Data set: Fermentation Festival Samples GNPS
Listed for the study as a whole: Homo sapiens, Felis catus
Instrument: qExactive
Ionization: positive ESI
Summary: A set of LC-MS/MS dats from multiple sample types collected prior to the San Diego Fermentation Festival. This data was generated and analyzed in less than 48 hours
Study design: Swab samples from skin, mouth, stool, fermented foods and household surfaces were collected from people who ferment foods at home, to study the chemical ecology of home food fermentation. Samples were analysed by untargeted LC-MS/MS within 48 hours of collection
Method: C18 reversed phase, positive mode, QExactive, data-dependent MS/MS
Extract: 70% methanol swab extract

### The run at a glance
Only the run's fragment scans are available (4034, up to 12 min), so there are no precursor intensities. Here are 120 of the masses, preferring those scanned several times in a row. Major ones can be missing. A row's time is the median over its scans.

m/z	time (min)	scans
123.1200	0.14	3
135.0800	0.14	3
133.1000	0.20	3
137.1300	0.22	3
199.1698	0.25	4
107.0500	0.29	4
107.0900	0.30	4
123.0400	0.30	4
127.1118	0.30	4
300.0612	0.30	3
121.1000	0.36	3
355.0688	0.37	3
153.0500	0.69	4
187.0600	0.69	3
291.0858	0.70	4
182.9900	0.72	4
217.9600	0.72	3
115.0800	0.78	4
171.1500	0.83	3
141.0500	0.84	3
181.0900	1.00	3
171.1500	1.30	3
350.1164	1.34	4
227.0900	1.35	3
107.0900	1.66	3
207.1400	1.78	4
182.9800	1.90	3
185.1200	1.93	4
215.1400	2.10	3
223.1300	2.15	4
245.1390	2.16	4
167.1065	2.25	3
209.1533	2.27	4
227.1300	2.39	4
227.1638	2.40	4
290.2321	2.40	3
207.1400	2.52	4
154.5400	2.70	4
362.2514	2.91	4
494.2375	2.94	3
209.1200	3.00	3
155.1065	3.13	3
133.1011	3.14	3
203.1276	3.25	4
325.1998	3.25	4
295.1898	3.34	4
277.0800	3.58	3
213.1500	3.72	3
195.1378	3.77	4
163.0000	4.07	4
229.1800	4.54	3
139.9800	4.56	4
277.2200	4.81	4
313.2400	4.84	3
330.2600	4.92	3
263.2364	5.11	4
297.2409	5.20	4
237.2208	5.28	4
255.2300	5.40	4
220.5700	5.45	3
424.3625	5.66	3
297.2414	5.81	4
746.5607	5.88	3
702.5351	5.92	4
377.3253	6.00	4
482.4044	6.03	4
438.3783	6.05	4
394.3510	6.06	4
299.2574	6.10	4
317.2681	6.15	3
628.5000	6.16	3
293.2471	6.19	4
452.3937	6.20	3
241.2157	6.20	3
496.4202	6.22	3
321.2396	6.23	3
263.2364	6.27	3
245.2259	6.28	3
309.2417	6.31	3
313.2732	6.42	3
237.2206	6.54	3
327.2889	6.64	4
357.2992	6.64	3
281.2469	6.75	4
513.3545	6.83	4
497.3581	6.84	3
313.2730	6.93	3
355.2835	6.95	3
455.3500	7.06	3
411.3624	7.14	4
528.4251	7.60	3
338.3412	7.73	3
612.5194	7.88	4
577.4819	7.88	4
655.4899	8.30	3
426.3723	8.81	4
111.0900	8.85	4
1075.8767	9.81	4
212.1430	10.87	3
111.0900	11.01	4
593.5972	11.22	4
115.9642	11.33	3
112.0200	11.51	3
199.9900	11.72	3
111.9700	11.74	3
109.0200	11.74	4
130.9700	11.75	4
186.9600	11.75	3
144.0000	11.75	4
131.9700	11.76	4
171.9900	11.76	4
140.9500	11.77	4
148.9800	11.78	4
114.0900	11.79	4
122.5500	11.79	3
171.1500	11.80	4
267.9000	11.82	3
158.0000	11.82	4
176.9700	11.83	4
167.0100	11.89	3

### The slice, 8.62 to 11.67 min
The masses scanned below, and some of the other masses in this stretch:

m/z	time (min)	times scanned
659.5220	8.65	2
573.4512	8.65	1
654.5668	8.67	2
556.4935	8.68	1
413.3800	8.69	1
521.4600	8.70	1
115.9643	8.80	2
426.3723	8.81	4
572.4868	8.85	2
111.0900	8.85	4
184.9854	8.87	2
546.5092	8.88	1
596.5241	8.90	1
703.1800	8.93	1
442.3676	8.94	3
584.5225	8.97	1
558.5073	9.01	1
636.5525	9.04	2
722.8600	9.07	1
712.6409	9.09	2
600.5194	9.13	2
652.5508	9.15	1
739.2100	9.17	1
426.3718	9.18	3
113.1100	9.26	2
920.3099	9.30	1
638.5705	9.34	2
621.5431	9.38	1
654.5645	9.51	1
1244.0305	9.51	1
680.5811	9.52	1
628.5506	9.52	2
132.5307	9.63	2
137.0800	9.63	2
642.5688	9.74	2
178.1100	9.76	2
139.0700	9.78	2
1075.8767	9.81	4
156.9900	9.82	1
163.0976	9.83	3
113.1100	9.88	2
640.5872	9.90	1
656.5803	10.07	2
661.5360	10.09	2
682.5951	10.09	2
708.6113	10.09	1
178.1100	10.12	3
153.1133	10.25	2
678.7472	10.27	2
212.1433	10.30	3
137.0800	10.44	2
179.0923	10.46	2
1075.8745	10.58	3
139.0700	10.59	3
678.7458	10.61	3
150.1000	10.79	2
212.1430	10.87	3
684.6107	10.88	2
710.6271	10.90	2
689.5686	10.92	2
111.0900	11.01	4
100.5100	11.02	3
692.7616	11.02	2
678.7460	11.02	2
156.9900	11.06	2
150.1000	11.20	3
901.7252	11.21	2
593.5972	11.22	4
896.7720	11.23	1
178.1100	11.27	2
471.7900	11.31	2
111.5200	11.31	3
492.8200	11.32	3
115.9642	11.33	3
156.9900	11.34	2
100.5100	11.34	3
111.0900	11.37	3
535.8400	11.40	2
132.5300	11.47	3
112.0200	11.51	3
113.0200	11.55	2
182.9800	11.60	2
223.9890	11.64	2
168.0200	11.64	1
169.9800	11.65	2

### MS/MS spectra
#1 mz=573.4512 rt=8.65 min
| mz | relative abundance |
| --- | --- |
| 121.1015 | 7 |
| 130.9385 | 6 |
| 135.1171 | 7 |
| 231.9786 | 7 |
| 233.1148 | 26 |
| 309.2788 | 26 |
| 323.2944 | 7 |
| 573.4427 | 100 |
Small ions: 135.1171 C10H15+. No confident formula. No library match.

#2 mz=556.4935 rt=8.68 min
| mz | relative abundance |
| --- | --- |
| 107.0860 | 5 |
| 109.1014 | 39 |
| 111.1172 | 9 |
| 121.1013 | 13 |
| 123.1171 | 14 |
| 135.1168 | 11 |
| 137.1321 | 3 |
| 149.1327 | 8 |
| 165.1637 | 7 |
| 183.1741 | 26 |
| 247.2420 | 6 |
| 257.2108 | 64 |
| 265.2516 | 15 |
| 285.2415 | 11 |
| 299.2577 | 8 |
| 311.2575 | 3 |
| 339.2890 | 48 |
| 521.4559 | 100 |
DG 12:0_18:1, C33H62O5, [M+NH4]+; diacylglycerol by its class-specific fragments.
Fragment ions:
107.0860 = C8H11+
109.1014 = C8H13+
111.1172 = C8H15+
123.1171 = C9H15+
135.1168 = C10H15+
149.1327 = C11H17+
165.1637 = C12H21+
183.1741 = C12H23O+
247.2420 = C18H31+
257.2108 = C15H29O3+
265.2516 = C18H33O+
285.2415 = C17H33O3+
299.2577 = C18H35O3+
339.2890 = C21H39O3+
521.4559 = C33H61O4+

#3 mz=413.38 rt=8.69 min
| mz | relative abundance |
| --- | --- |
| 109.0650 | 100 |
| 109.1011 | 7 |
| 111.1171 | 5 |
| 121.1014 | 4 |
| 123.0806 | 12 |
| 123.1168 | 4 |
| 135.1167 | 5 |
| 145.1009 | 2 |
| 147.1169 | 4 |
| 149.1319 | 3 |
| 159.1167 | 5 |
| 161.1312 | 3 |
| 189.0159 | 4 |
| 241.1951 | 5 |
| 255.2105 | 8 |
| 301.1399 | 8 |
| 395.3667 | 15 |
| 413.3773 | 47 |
Small ions: 123.0806 C8H11O+, 111.1171 C8H15+, 109.1011 C8H13+, 109.0650 C7H9O+. No confident formula. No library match.

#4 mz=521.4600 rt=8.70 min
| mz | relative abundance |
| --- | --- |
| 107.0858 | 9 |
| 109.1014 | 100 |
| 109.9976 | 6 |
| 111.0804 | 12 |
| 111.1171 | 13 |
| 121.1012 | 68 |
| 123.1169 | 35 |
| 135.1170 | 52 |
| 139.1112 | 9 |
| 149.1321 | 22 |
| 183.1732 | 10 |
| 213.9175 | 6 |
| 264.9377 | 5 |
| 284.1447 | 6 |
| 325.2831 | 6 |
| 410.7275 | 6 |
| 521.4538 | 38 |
Small ions: 149.1321 C11H17+, 135.1170 C10H15+, 123.1169 C9H15+, 111.1171 C8H15+, 111.0804 C7H11O+, 109.1014 C8H13+, 107.0858 C8H11+. No confident formula. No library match.

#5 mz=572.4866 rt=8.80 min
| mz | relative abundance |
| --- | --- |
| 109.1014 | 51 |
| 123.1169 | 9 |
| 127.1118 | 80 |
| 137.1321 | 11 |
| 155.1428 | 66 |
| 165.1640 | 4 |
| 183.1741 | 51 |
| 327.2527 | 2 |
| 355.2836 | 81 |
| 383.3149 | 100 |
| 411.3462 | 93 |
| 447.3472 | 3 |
triacylglycerol; TG 30:0; C33H62O6; [M+NH4]+.
Fragment ions:
109.1014 = C8H13+
123.1169 = C9H15+
127.1118 = C8H15O+
137.1321 = C10H17+
155.1428 = C10H19O+
183.1741 = C12H23O+
355.2836 = C21H39O4+
383.3149 = C23H43O4+
411.3462 = C25H47O4+

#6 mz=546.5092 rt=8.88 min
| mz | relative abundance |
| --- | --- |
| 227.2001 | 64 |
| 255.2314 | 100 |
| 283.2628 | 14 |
No confident formula. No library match.

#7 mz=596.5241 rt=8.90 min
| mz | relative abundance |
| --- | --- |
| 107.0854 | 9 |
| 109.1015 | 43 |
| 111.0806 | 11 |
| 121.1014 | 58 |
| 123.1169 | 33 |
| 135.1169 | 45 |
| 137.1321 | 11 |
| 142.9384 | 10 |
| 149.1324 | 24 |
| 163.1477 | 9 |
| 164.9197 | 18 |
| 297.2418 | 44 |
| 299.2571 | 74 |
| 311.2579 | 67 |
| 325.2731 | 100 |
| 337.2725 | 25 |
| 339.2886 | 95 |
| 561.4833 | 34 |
Level 3: DG 33:2 | C36H66O5 | [M+NH4]+.
Fragment ions:
107.0854 = C8H11+
109.1015 = C8H13+
111.0806 = C7H11O+
123.1169 = C9H15+
135.1169 = C10H15+
137.1321 = C10H17+
149.1324 = C11H17+
163.1477 = C12H19+
297.2418 = C18H33O3+
299.2571 = C18H35O3+
311.2579 = C19H35O3+
325.2731 = C20H37O3+
337.2725 = C21H37O3+
339.2886 = C21H39O3+

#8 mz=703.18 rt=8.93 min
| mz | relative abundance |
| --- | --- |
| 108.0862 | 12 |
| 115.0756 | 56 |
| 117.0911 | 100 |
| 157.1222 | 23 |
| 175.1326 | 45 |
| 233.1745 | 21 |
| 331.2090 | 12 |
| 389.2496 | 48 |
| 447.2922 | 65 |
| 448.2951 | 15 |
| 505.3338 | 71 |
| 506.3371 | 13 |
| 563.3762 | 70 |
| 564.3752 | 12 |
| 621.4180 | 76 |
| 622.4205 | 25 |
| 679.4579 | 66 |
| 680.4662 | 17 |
Small ions: 157.1222 C9H17O2+, 117.0911 C6H13O2+, 115.0756 C6H11O2+. No confident formula. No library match.

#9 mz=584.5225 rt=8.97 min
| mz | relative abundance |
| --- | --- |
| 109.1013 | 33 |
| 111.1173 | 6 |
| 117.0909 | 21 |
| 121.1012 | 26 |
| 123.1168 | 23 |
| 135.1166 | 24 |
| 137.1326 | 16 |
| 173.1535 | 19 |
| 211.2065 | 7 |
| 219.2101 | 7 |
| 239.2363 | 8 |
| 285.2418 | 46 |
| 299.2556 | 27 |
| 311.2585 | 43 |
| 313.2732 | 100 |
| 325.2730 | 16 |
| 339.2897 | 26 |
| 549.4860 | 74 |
Level 3: DG 32:1 | C35H66O5 | [M+NH4]+.
Fragment ions:
109.1013 = C8H13+
111.1173 = C8H15+
117.0909 = C6H13O2+
123.1168 = C9H15+
135.1166 = C10H15+
137.1326 = C10H17+
173.1535 = C10H21O2+
211.2065 = C14H27O+
219.2101 = C16H27+
239.2363 = C16H31O+
285.2418 = C17H33O3+
311.2585 = C19H35O3+
313.2732 = C19H37O3+
325.2730 = C20H37O3+
339.2897 = C21H39O3+
549.4860 = C35H65O4+

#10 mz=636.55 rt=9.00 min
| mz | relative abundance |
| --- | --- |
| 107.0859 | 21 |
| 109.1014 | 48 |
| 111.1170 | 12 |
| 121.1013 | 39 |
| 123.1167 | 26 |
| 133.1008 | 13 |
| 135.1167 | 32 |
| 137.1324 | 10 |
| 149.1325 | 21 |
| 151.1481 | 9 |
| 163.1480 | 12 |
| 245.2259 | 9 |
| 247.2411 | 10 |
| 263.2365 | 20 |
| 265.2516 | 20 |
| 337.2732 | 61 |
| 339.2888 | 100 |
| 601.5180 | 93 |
Small ions: 163.1480 C12H19+, 151.1481 C11H19+, 149.1325 C11H17+, 137.1324 C10H17+, 135.1167 C10H15+, 133.1008 C10H13+, 123.1167 C9H15+, 111.1170 C8H15+, 109.1014 C8H13+, 107.0859 C8H11+. No confident formula. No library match.

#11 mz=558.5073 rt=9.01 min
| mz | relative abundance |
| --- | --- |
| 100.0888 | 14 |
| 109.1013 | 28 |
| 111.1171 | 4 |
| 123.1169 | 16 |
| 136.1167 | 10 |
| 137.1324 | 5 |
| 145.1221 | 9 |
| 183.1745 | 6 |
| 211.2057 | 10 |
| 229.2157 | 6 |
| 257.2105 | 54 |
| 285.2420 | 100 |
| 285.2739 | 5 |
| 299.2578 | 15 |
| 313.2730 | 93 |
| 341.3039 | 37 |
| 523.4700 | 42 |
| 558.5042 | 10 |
Lipid: DG 30:0 (C33H64O5, [M+NH4]+).
Fragment ions:
109.1013 = C8H13+
123.1169 = C9H15+
137.1324 = C10H17+
145.1221 = C8H17O2+
183.1745 = C12H23O+
211.2057 = C14H27O+
229.2157 = C14H29O2+
257.2105 = C15H29O3+
285.2420 = C17H33O3+
299.2578 = C18H35O3+
313.2730 = C19H37O3+
341.3039 = C21H41O3+
523.4700 = C33H63O4+
558.5042 = C33H68NO5+ precursor

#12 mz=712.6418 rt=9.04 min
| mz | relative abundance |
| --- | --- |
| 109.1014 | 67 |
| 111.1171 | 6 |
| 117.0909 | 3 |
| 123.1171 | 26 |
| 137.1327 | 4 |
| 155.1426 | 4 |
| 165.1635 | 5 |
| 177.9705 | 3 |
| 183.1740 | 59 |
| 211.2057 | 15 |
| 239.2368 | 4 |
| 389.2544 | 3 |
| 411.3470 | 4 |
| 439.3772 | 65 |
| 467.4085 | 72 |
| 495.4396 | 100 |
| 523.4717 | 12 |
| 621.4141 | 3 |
[M+NH4]+ of TG 40:0, C43H82O6 (rule-based lipid annotation). Sum composition; the individual chains are not resolved.
Fragment ions:
109.1014 = C8H13+
111.1171 = C8H15+
123.1171 = C9H15+
137.1327 = C10H17+
165.1635 = C12H21+
183.1740 = C12H23O+
211.2057 = C14H27O+
239.2368 = C16H31O+
439.3772 = C27H51O4+
467.4085 = C29H55O4+
495.4396 = C31H59O4+
523.4717 = C33H63O4+

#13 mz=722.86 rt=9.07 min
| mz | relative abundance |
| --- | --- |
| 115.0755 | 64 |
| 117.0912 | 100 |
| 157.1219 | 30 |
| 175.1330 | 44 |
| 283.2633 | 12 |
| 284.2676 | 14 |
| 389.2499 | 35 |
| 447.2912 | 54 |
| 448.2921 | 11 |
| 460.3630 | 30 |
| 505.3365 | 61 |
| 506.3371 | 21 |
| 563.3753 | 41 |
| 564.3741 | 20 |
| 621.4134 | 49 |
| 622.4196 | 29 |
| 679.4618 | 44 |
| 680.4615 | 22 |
Small ions: 117.0912 C6H13O2+, 115.0755 C6H11O2+. No confident formula. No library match.

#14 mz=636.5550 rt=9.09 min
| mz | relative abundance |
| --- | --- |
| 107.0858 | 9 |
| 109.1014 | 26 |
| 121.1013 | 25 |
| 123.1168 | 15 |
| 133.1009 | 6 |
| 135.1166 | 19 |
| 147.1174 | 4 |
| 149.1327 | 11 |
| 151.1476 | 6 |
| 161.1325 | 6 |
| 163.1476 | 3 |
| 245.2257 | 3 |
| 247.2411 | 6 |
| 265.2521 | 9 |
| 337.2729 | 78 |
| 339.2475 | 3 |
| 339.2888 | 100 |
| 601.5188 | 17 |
[M+NH4]+ of DG 18:1_18:2, C39H70O5 (rule-based lipid annotation).
Fragment ions:
107.0858 = C8H11+
109.1014 = C8H13+
123.1168 = C9H15+
133.1009 = C10H13+
135.1166 = C10H15+
149.1327 = C11H17+
151.1476 = C11H19+
161.1325 = C12H17+
247.2411 = C18H31+
265.2521 = C18H33O+
337.2729 = C21H37O3+
339.2888 = C21H39O3+
601.5188 = C39H69O4+

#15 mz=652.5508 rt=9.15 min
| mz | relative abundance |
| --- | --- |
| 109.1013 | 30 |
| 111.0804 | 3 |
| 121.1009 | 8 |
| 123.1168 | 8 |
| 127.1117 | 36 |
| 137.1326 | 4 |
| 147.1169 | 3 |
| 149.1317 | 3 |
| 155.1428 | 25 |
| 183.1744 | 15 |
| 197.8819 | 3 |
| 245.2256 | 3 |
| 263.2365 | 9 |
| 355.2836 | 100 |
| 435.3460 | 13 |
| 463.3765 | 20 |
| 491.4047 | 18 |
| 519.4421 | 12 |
triacylglycerol; TG 36:2; C39H70O6; [M+NH4]+.
Fragment ions:
109.1013 = C8H13+
123.1168 = C9H15+
127.1117 = C8H15O+
137.1326 = C10H17+
155.1428 = C10H19O+
183.1744 = C12H23O+
263.2365 = C18H31O+
355.2836 = C21H39O4+
435.3460 = C27H47O4+
463.3765 = C29H51O4+
519.4421 = C33H59O4+

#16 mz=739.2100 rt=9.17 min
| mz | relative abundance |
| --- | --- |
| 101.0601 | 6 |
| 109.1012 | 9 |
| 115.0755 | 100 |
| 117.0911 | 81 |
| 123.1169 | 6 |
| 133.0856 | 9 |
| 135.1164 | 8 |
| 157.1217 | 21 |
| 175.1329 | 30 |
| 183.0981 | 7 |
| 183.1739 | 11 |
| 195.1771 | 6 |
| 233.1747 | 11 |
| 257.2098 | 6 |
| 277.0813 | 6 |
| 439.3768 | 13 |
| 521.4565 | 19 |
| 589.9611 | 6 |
Small ions: 135.1164 C10H15+, 123.1169 C9H15+, 117.0911 C6H13O2+, 115.0755 C6H11O2+, 109.1012 C8H13+, 101.0601 C5H9O2+. No confident formula. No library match.

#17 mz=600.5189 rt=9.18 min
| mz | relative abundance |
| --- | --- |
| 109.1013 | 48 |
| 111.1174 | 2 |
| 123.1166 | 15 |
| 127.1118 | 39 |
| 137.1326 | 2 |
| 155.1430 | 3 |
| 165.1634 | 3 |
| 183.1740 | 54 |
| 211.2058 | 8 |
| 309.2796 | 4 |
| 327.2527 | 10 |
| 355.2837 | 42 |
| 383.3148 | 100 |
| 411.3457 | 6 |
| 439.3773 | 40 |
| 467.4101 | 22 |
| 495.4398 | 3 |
Lipid: TG 32:0 (C35H66O6, [M+NH4]+).
Fragment ions:
109.1013 = C8H13+
123.1166 = C9H15+
127.1118 = C8H15O+
183.1740 = C12H23O+
211.2058 = C14H27O+
327.2527 = C19H35O4+
355.2837 = C21H39O4+
383.3148 = C23H43O4+
411.3457 = C25H47O4+
439.3773 = C27H51O4+
467.4101 = C29H55O4+

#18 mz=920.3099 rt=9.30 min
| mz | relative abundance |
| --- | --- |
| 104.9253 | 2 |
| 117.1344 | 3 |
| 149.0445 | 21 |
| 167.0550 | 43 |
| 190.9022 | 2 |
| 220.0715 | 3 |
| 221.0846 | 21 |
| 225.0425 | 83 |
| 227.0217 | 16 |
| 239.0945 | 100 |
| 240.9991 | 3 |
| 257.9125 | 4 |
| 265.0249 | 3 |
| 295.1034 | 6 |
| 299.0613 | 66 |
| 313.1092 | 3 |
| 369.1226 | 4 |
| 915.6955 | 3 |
Reads as siloxane background ion.

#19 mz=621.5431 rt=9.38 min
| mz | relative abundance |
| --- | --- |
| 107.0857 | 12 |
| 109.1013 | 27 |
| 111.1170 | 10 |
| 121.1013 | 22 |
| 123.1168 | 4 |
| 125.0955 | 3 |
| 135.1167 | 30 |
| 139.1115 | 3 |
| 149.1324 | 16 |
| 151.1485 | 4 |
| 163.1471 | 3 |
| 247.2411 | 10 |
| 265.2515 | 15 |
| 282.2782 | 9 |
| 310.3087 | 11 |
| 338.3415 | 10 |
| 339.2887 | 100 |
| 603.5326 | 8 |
Tentative: DG 18:1_18:1 (C39H72O5, [M+H]+).
Fragment ions:
109.1013 = C8H13+
111.1170 = C8H15+
135.1167 = C10H15+
149.1324 = C11H17+
247.2411 = C18H31+
265.2515 = C18H33O+
339.2887 = C21H39O3+

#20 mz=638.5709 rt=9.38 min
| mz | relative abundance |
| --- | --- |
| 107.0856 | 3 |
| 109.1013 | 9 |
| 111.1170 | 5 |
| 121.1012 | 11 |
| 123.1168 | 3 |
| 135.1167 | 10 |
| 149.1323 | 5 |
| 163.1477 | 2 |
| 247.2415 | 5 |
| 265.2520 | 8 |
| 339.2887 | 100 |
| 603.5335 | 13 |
Comes out with scan 19, and the two masses fit one molecule, C39H72O5, as [M+H]+ there and [M+NH4]+ here. Lipid: DG 18:1_18:1 (C39H72O5, [M+NH4]+).
Fragment ions:
109.1013 = C8H13+
111.1170 = C8H15+
135.1167 = C10H15+
149.1323 = C11H17+
247.2415 = C18H31+
265.2520 = C18H33O+
339.2887 = C21H39O3+
603.5335 = C39H71O4+

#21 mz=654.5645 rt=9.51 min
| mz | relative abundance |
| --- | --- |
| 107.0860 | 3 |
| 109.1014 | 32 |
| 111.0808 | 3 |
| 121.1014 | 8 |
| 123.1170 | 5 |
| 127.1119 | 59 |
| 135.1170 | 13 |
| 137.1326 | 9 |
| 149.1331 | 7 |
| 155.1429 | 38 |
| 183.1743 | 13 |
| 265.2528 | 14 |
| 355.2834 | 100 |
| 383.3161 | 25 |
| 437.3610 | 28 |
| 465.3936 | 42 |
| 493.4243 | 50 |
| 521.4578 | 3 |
Lipid: TG 36:1 (C39H72O6, [M+NH4]+).
Fragment ions:
109.1014 = C8H13+
123.1170 = C9H15+
127.1119 = C8H15O+
135.1170 = C10H15+
137.1326 = C10H17+
149.1331 = C11H17+
155.1429 = C10H19O+
183.1743 = C12H23O+
265.2528 = C18H33O+
355.2834 = C21H39O4+
383.3161 = C23H43O4+
437.3610 = C27H49O4+
465.3936 = C29H53O4+
493.4243 = C31H57O4+

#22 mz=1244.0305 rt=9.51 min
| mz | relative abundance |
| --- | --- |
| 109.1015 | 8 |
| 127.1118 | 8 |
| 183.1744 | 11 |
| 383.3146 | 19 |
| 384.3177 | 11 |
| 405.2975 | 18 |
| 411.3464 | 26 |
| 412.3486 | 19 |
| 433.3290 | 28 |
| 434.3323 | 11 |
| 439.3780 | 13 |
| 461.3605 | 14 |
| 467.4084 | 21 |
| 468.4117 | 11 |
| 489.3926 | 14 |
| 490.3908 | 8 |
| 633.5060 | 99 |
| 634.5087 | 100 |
Small ions: 127.1118 C8H15O+, 109.1015 C8H13+. No confident formula. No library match.

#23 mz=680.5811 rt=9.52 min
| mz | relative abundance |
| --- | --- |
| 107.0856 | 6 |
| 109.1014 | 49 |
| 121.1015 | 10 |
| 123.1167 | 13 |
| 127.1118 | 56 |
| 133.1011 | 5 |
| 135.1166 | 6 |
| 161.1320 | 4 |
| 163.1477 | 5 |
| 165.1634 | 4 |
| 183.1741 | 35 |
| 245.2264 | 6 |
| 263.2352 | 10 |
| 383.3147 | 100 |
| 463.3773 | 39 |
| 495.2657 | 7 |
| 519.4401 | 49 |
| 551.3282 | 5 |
Lipid: TG 38:2 (C41H74O6, [M+NH4]+).
Fragment ions:
107.0856 = C8H11+
109.1014 = C8H13+
123.1167 = C9H15+
127.1118 = C8H15O+
133.1011 = C10H13+
135.1166 = C10H15+
161.1320 = C12H17+
163.1477 = C12H19+
165.1634 = C12H21+
183.1741 = C12H23O+
245.2264 = C18H29+
383.3147 = C23H43O4+
463.3773 = C29H51O4+
519.4401 = C33H59O4+

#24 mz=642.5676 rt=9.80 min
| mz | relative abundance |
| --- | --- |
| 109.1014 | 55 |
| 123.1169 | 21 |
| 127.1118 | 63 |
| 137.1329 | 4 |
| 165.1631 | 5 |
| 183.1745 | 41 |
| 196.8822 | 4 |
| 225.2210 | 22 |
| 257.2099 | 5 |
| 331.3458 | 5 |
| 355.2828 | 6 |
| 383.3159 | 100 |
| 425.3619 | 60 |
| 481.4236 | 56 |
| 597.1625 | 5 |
Lipid: TG 35:0 (C38H72O6, [M+NH4]+).
Fragment ions:
109.1014 = C8H13+
123.1169 = C9H15+
127.1118 = C8H15O+
165.1631 = C12H21+
183.1745 = C12H23O+
225.2210 = C15H29O+
257.2099 = C15H29O3+
355.2828 = C21H39O4+
383.3159 = C23H43O4+
425.3619 = C26H49O4+
481.4236 = C30H57O4+

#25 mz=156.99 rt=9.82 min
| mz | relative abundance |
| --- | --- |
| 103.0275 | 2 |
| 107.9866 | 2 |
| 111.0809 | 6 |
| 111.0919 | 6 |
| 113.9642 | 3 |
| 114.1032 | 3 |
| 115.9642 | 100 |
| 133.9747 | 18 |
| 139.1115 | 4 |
No confident formula. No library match.

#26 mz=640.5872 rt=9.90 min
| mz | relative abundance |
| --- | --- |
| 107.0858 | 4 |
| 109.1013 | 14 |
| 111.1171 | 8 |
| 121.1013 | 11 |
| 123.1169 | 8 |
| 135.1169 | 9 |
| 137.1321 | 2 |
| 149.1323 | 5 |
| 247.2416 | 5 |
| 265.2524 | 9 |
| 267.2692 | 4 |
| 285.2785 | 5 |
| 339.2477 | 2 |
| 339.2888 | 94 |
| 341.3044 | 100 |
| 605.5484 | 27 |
Lipid: DG 18:0_18:1 (C39H74O5, [M+NH4]+).
Fragment ions:
107.0858 = C8H11+
109.1013 = C8H13+
111.1171 = C8H15+
123.1169 = C9H15+
135.1169 = C10H15+
149.1323 = C11H17+
247.2416 = C18H31+
265.2524 = C18H33O+
267.2692 = C18H35O+
285.2785 = C18H37O2+
339.2888 = C21H39O3+
341.3044 = C21H41O3+
605.5484 = C39H73O4+

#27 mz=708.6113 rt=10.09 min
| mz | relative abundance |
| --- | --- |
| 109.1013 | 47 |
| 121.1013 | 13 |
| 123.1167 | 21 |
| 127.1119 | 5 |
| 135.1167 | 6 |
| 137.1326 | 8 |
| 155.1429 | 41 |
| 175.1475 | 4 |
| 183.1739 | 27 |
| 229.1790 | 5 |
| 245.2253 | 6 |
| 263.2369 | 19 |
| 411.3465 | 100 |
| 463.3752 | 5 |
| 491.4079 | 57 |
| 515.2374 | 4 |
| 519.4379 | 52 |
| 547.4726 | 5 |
Level 3: TG 40:2 | C43H78O6 | [M+NH4]+.
Fragment ions:
109.1013 = C8H13+
123.1167 = C9H15+
127.1119 = C8H15O+
135.1167 = C10H15+
137.1326 = C10H17+
155.1429 = C10H19O+
175.1475 = C13H19+
183.1739 = C12H23O+
229.1790 = C13H25O3+
245.2253 = C18H29+
263.2369 = C18H31O+
411.3465 = C25H47O4+
491.4079 = C31H55O4+
519.4379 = C33H59O4+
547.4726 = C35H63O4+

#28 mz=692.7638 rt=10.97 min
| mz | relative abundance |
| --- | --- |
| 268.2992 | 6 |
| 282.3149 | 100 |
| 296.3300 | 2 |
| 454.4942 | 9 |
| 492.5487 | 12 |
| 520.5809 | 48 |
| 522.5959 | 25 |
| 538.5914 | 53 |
Reads as inorganic or metal-containing ion.

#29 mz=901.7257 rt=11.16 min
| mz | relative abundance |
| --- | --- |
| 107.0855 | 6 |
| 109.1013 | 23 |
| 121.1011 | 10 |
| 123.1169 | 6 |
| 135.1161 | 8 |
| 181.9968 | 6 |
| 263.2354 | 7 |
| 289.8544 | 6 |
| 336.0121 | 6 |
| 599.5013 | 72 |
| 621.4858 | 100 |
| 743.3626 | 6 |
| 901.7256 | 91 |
Small ions: 135.1161 C10H15+, 123.1169 C9H15+, 109.1013 C8H13+, 107.0855 C8H11+. No confident formula. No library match.

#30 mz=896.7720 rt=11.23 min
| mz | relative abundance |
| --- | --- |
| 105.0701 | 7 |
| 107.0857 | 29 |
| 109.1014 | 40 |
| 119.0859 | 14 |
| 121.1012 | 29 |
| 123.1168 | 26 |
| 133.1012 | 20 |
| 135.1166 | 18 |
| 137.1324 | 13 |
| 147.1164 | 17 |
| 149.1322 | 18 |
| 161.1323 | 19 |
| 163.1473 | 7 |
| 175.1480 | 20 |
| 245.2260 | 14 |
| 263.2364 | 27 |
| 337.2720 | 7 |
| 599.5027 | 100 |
triacylglycerol; TG 54:6; C57H98O6; [M+NH4]+.
Fragment ions:
105.0701 = C8H9+
107.0857 = C8H11+
109.1014 = C8H13+
119.0859 = C9H11+
123.1168 = C9H15+
133.1012 = C10H13+
135.1166 = C10H15+
137.1324 = C10H17+
147.1164 = C11H15+
149.1322 = C11H17+
161.1323 = C12H17+
163.1473 = C12H19+
175.1480 = C13H19+
245.2260 = C18H29+
263.2364 = C18H31O+
337.2720 = C21H37O3+
599.5027 = C39H67O4+

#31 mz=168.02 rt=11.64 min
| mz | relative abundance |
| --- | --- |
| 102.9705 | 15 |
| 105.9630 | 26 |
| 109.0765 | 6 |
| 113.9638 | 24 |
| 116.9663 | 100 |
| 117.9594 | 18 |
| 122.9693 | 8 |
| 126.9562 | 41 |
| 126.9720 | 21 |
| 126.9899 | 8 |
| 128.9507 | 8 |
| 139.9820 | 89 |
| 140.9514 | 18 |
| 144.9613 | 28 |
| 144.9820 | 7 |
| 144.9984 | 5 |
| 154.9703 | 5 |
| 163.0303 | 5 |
Reads as inorganic or metal-containing ion.

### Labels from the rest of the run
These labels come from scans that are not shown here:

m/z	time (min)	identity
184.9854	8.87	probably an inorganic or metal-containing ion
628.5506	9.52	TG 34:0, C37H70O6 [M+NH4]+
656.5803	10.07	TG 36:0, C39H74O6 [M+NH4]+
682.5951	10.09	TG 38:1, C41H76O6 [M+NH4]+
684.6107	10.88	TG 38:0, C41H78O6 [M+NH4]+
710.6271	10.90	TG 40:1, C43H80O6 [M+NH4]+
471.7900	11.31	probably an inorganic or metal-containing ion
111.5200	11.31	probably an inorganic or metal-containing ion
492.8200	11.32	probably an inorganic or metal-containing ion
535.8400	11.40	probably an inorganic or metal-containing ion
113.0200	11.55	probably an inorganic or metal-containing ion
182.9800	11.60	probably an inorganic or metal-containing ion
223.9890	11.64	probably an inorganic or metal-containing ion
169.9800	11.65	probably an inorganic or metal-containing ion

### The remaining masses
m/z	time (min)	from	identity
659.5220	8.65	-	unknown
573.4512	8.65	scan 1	unknown
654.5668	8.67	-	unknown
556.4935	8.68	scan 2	DG 12:0_18:1, C33H62O5 [M+NH4]+
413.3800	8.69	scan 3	unknown
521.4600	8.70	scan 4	unknown
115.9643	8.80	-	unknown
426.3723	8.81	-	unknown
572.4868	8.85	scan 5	TG 30:0, C33H62O6 [M+NH4]+
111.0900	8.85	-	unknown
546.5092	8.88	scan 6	unknown
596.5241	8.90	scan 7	DG 33:2, C36H66O5 [M+NH4]+
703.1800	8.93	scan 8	unknown
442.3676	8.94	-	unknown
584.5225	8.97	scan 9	DG 32:1, C35H66O5 [M+NH4]+
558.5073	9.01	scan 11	DG 30:0, C33H64O5 [M+NH4]+
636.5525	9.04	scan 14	DG 18:1_18:2, C39H70O5 [M+NH4]+
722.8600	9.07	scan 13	unknown
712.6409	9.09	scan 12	TG 40:0, C43H82O6 [M+NH4]+
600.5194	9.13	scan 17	TG 32:0, C35H66O6 [M+NH4]+
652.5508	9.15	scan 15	TG 36:2, C39H70O6 [M+NH4]+
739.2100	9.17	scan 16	unknown
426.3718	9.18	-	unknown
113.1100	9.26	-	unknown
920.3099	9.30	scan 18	probably a siloxane background ion
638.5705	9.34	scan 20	DG 18:1_18:1, C39H72O5 [M+NH4]+
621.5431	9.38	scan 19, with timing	probably [M+H]+ of the molecule that gives 638.5705 (DG 18:1_18:1)
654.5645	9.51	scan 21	TG 36:1, C39H72O6 [M+NH4]+
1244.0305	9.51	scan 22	unknown
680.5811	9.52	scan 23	TG 38:2, C41H74O6 [M+NH4]+
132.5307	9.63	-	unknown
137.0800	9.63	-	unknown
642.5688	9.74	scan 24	TG 35:0, C38H72O6 [M+NH4]+
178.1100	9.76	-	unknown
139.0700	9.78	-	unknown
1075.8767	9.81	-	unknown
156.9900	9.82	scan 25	unknown
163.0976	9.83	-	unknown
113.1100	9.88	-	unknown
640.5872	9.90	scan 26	DG 18:0_18:1, C39H74O5 [M+NH4]+
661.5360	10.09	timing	probably [M+Na]+ of the molecule that gives 656.5803 (TG 36:0)
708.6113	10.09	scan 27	TG 40:2, C43H78O6 [M+NH4]+
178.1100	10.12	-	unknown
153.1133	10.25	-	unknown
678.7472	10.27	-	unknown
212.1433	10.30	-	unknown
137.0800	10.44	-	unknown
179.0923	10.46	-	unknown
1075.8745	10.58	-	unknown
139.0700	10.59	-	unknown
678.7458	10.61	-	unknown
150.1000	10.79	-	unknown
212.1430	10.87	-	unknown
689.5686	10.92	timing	probably [M+Na]+ of the molecule that gives 684.6107 (TG 38:0)
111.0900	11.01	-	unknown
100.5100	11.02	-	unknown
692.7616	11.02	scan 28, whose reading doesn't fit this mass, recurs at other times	unknown (perhaps background, or a peak's tail)
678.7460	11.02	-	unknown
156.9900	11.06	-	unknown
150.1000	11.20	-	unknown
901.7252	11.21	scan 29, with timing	probably [M+Na]+ of the molecule that gives 896.7720 (TG 54:6)
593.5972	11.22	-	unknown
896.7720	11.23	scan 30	TG 54:6, C57H98O6 [M+NH4]+
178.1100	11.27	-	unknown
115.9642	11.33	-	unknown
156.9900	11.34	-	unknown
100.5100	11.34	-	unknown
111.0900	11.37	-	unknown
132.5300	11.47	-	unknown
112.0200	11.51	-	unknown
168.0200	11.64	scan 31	probably an inorganic or metal-containing ion

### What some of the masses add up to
- At 9.34 min, 2 masses probably come from one molecule, DG 18:1_18:1 (C39H72O5): 638.5705 [M+NH4]+ and 621.5431 [M+H]+.
- At 10.07 min, 2 masses probably come from one molecule, TG 36:0 (C39H74O6): 656.5803 [M+NH4]+ and 661.5360 [M+Na]+.
- At 10.88 min, 2 masses probably come from one molecule, TG 38:0 (C41H78O6): 684.6107 [M+NH4]+ and 689.5686 [M+Na]+.
- At 11.23 min, 2 masses probably come from one molecule, TG 54:6 (C57H98O6): 896.7720 [M+NH4]+ and 901.7252 [M+Na]+.